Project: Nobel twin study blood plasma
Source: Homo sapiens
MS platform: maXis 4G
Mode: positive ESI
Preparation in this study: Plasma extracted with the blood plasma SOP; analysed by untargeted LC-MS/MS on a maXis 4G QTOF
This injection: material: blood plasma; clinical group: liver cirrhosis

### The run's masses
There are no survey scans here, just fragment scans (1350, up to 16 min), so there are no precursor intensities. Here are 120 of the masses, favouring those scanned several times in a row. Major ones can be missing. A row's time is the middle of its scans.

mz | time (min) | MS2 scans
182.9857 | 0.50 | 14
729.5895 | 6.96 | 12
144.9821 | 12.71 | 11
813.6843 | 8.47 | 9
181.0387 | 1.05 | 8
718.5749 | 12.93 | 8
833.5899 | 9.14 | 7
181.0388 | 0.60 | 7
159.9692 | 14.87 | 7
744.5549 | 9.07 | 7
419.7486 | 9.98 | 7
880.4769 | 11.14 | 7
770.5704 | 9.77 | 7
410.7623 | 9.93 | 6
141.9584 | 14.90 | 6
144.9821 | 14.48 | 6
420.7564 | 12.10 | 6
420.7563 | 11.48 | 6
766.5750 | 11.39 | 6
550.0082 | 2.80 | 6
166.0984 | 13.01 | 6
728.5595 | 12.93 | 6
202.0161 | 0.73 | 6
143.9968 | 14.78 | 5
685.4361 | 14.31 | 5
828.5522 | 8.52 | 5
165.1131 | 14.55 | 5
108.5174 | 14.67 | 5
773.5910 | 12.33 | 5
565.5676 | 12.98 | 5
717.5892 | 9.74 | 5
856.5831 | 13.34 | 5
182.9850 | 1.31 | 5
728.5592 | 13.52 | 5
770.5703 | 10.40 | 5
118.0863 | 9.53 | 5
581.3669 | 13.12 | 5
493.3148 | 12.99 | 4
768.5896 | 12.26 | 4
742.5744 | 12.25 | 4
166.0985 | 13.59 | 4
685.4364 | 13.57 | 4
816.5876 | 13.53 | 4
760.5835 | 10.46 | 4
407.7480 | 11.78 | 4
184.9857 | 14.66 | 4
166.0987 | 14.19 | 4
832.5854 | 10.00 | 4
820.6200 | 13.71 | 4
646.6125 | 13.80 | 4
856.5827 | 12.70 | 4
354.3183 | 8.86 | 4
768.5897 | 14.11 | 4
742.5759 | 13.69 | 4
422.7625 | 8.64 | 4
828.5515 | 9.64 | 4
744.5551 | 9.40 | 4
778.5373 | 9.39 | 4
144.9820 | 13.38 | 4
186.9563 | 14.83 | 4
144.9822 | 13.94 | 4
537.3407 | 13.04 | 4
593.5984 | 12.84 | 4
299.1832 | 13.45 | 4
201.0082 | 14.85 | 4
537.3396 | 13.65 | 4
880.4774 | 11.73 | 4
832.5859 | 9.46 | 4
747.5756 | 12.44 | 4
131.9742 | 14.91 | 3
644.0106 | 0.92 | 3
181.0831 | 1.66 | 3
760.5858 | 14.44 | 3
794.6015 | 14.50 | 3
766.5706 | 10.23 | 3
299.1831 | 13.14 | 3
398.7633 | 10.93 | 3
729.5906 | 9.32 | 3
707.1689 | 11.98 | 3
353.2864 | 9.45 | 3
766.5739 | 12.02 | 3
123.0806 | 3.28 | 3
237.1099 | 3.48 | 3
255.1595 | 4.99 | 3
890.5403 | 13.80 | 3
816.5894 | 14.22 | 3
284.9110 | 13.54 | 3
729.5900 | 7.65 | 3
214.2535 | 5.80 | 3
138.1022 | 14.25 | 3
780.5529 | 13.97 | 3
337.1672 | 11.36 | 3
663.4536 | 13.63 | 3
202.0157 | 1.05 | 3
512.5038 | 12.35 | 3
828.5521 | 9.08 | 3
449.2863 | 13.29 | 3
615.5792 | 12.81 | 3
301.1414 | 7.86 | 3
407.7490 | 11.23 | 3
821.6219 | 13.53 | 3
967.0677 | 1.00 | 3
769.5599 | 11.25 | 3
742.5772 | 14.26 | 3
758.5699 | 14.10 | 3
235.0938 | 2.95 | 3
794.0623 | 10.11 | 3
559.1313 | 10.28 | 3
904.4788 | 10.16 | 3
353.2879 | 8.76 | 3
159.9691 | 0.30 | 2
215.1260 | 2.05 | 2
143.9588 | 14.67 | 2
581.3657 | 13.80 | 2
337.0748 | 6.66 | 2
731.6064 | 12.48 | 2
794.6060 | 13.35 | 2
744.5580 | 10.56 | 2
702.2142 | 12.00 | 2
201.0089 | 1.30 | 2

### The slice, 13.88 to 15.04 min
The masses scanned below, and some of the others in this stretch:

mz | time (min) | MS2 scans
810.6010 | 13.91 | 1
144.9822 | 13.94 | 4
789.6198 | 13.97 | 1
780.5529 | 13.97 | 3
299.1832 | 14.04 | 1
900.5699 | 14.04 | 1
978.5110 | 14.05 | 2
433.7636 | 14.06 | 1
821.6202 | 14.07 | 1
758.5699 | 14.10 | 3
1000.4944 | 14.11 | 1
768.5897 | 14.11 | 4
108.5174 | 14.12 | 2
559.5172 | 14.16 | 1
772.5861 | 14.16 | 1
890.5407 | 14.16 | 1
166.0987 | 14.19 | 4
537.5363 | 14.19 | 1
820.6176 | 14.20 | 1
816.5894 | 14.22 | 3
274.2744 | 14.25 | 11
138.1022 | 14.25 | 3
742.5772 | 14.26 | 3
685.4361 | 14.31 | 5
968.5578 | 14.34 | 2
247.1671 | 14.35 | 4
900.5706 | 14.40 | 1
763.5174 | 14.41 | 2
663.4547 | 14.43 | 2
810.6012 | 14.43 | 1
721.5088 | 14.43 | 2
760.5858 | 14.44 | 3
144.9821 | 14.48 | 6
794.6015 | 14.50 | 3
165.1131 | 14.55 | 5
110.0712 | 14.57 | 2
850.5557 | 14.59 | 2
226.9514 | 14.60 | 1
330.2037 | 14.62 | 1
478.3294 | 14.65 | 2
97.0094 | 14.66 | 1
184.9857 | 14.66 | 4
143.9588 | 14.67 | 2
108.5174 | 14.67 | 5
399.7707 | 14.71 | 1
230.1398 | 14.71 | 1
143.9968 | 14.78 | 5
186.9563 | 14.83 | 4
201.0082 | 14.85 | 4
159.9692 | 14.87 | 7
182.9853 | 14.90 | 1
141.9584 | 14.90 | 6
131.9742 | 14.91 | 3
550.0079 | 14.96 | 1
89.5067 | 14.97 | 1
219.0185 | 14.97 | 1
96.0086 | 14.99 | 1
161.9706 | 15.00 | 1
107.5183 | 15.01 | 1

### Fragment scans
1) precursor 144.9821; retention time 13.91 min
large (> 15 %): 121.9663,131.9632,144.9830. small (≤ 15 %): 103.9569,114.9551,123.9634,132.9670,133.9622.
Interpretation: Likely inorganic or metal-containing ion. (p = 0.80)

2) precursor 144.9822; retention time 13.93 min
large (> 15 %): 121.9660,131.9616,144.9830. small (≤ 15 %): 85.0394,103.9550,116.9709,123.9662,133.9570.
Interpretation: Likely inorganic or metal-containing ion. (p = 0.80)

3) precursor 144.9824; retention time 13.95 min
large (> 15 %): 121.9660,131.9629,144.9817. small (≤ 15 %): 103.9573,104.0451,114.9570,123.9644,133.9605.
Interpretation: Likely inorganic or metal-containing ion. (p = 0.80)

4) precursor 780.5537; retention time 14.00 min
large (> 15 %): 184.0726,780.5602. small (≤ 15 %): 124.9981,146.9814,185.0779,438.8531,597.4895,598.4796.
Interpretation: Ion C44H79NO8P+, likely [M+H]+ of C44H78NO8P; structure open. (p = 0.93) Likely class: Glycerophospholipids. A better scan would help confirm this.

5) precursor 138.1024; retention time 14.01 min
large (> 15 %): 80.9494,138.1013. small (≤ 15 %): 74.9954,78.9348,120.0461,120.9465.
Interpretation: Ion formula probably C7H12N3+.

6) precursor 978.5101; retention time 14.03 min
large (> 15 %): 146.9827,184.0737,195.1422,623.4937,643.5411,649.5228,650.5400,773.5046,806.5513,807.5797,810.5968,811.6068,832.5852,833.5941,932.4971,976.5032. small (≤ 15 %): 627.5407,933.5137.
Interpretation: Not annotated.

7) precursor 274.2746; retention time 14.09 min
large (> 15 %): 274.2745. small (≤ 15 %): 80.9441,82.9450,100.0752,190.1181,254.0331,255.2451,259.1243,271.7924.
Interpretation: Ion formula probably C16H36NO2+.

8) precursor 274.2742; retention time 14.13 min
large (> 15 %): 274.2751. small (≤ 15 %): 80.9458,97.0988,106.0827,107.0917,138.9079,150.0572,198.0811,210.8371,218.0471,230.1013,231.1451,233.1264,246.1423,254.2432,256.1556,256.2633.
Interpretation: Composition C16H36NO2+; not identified further.

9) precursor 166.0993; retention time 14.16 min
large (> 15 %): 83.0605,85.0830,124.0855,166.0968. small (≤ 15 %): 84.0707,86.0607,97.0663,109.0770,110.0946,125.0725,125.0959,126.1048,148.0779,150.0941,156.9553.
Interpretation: No annotation.

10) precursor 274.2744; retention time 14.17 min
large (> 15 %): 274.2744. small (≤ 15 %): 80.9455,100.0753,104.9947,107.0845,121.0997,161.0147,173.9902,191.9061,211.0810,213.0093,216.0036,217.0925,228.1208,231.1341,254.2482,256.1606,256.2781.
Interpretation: Ion formula probably C16H36NO2+.

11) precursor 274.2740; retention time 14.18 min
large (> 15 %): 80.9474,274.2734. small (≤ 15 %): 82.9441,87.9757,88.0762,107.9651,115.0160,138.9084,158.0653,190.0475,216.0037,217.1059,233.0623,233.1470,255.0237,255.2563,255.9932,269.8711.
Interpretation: Ion formula probably C16H36NO2+.

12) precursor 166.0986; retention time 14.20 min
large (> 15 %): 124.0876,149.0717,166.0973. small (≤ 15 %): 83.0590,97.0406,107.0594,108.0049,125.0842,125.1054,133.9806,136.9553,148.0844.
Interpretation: Ion C8H12N3O+, likely [M+H]+ of C8H11N3O; structure open. A better scan would help confirm this. (p = 0.80).
Structure candidates for C8H11N3O [M+H]+, most likely first: N-(2,5-dimethylpyrimidin-4-yl)acetamide, CC(=O)Nc1nc(C)ncc1C (in silico) 0.07; CC(=O)Nc1cnc(C)nc1C (in silico) 0.03; CC(=O)Nc1nc(C)cnc1C (in silico) 0.03; not listed 0.87
Peak formulas, by exact mass: 97.0406 = C4H5N2O+; 107.0594 = C6H7N2+; 124.0876 = C6H10N3+; 149.0717 = C8H9N2O+; 166.0973 = precursor

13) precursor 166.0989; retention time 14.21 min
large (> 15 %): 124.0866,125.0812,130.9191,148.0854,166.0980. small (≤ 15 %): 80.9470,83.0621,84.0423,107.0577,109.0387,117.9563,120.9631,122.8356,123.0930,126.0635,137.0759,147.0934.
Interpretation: Ion formula probably C6H17NO2P+. Possibly formed in the source.

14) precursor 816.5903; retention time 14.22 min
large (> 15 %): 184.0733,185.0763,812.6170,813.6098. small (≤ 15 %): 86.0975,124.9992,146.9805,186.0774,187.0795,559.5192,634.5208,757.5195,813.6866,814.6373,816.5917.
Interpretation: Tentatively the lipid PC O-40:8 (C48H82NO7P, [M+H]+). A better scan would help confirm this. (p = 0.69).
Peak formulas, by exact mass: 124.9992 = C2H6O4P+; 816.5917 = precursor

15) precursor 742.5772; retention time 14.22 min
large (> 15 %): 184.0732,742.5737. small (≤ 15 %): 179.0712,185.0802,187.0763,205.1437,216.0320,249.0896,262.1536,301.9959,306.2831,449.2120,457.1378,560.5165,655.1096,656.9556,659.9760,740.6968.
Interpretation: Probably PC O-34:3, C42H80NO7P, as [M+H]+. (p = 0.74).
Peak formulas, by exact mass: 179.0712 = C10H11O3+; 185.0802 = C9H13O4+; 187.0763 = C12H11O2+; 205.1437 = C10H21O4+; 742.5737 = precursor

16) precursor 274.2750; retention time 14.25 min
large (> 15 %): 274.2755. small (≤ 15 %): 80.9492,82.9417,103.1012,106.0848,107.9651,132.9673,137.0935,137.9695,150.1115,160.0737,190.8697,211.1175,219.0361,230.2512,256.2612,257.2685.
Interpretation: Ion formula probably C16H36NO2+. A better scan would help confirm this.

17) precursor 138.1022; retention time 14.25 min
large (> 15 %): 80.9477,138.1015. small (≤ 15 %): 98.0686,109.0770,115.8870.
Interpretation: Ion formula probably C7H12N3+.

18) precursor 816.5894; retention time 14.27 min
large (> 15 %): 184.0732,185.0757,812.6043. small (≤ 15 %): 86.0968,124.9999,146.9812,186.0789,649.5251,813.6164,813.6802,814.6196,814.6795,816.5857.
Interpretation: Tentatively the lipid PC O-40:8 (C48H82NO7P, [M+H]+). A better scan would help confirm this. (p = 0.69).
Peak formulas, by exact mass: 86.0968 = C5H12N+; 124.9999 = C2H6O4P+; 816.5857 = precursor

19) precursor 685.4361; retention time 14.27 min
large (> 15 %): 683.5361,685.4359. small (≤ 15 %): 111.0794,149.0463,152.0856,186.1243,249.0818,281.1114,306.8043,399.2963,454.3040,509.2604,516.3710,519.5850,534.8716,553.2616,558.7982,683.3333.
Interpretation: Ion formula probably C42H63NaO4P+. Another ion of the same compound would help confirm this.

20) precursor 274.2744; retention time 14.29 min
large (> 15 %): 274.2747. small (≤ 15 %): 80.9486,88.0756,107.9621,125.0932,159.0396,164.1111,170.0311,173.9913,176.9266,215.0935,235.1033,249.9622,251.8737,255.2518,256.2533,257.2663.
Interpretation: Ion formula probably C16H36NO2+.

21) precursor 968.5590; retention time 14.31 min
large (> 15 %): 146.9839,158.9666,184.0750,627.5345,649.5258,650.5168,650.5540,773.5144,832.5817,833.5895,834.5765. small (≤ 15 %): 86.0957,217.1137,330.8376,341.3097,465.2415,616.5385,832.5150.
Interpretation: No confident match or formula.

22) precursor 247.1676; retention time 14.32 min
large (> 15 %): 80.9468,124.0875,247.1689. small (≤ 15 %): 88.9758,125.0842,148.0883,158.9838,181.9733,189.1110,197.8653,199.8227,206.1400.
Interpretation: Ion formula probably C12H19N6+. A better scan would help confirm this. (p = 0.90).
Peak formulas, by exact mass: 124.0875 = C6H10N3+; 247.1689 = precursor

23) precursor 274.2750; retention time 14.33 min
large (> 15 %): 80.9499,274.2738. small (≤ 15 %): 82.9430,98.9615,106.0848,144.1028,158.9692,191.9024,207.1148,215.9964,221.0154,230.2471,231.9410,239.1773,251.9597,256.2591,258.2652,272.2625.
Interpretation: Ion formula probably C16H36NO2+. A better scan would help confirm this.

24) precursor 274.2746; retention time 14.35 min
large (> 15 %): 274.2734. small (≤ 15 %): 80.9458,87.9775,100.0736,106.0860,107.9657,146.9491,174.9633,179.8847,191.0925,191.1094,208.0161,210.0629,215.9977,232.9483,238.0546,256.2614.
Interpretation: Composition C16H36NO2+; not identified further.

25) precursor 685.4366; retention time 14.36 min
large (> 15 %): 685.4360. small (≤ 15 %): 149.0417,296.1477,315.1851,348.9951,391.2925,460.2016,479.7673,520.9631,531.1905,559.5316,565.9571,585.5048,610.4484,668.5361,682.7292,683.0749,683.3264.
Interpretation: Composition C42H63NaO4P+; not identified further. Another ion of the same compound would help confirm this.

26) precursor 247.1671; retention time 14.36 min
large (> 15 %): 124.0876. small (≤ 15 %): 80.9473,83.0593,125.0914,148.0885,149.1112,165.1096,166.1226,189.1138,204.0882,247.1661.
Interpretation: Ion formula probably C12H19N6+. A better scan would help confirm this. (p = 0.90).
Peak formulas, by exact mass: 124.0876 = C6H10N3+; 189.1138 = C10H13N4+; 247.1661 = precursor

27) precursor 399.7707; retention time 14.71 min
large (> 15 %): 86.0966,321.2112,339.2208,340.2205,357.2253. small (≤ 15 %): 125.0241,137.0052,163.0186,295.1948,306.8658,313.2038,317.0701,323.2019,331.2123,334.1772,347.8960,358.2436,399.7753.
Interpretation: Unassigned.

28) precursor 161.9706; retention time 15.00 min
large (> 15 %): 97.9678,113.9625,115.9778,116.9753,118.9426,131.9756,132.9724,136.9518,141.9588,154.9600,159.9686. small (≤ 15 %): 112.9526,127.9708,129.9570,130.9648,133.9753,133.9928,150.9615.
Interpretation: Likely inorganic or metal-containing ion. (p = 0.65)

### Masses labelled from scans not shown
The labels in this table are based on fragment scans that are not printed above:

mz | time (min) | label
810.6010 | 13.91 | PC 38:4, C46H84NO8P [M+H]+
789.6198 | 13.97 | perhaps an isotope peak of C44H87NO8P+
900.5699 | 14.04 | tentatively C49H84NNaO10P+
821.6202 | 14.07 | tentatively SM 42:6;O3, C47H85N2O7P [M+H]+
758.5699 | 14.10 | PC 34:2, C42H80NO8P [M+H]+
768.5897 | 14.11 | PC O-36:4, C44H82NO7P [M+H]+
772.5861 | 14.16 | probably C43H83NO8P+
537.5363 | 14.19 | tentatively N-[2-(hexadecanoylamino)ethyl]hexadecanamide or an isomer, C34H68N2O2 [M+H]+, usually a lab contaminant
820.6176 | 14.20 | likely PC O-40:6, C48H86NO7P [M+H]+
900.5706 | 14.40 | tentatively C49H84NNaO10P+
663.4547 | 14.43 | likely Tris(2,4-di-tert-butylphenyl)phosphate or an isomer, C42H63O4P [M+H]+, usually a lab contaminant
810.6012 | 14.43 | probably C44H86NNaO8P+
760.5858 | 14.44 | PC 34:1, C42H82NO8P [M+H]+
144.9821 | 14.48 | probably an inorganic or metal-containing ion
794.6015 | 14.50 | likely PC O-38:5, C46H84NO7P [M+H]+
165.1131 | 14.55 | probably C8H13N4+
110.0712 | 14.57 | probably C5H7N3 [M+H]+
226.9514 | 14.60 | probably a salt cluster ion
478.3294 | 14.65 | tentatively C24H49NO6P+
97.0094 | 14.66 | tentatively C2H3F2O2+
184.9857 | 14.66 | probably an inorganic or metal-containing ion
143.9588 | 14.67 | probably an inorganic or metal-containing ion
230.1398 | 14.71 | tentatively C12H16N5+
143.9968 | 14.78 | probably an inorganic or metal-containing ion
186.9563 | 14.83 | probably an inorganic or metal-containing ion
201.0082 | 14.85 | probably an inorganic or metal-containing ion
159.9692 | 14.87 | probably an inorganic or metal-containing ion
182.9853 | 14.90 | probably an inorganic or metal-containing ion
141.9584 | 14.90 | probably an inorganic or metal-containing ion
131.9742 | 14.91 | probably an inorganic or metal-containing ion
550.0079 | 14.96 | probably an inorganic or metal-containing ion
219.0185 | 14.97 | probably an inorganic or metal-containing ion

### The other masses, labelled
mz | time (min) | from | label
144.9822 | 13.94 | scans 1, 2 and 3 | probably an inorganic or metal-containing ion
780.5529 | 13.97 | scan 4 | probably C44H78NO8P [M+H]+
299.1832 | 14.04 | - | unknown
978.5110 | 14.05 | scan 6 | unknown
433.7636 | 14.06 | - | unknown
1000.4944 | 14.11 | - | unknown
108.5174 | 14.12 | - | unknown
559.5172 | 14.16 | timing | probably [M+Na]+ of the molecule that gives 537.5363 (tentatively N-[2-(hexadecanoylamino)ethyl]hexadecanamide or an isomer), usually a lab contaminant
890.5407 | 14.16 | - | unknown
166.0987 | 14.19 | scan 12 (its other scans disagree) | probably C8H11N3O [M+H]+
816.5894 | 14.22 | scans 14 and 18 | tentatively PC O-40:8, C48H82NO7P [M+H]+
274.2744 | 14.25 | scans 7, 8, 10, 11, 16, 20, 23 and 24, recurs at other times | tentatively C16H36NO2+ (perhaps background, or a peak's tail)
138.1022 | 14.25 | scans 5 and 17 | tentatively C7H12N3+
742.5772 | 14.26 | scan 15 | likely PC O-34:3, C42H80NO7P [M+H]+
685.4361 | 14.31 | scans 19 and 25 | tentatively C42H63NaO4P+
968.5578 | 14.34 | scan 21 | unknown
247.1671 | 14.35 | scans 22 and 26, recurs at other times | tentatively C12H19N6+ (perhaps background, or a peak's tail)
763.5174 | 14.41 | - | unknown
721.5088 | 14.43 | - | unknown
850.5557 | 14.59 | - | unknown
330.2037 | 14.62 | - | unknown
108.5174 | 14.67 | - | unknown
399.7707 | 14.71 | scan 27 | unknown
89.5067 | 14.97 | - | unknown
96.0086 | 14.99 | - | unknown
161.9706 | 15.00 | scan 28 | probably an inorganic or metal-containing ion
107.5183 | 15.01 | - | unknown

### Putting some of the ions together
- At 14.19 min, 2 masses probably come from one molecule, tentatively N-[2-(hexadecanoylamino)ethyl]hexadecanamide or an isomer (C34H68N2O2), usually a lab contaminant: 537.5363 [M+H]+ and 559.5172 [M+Na]+.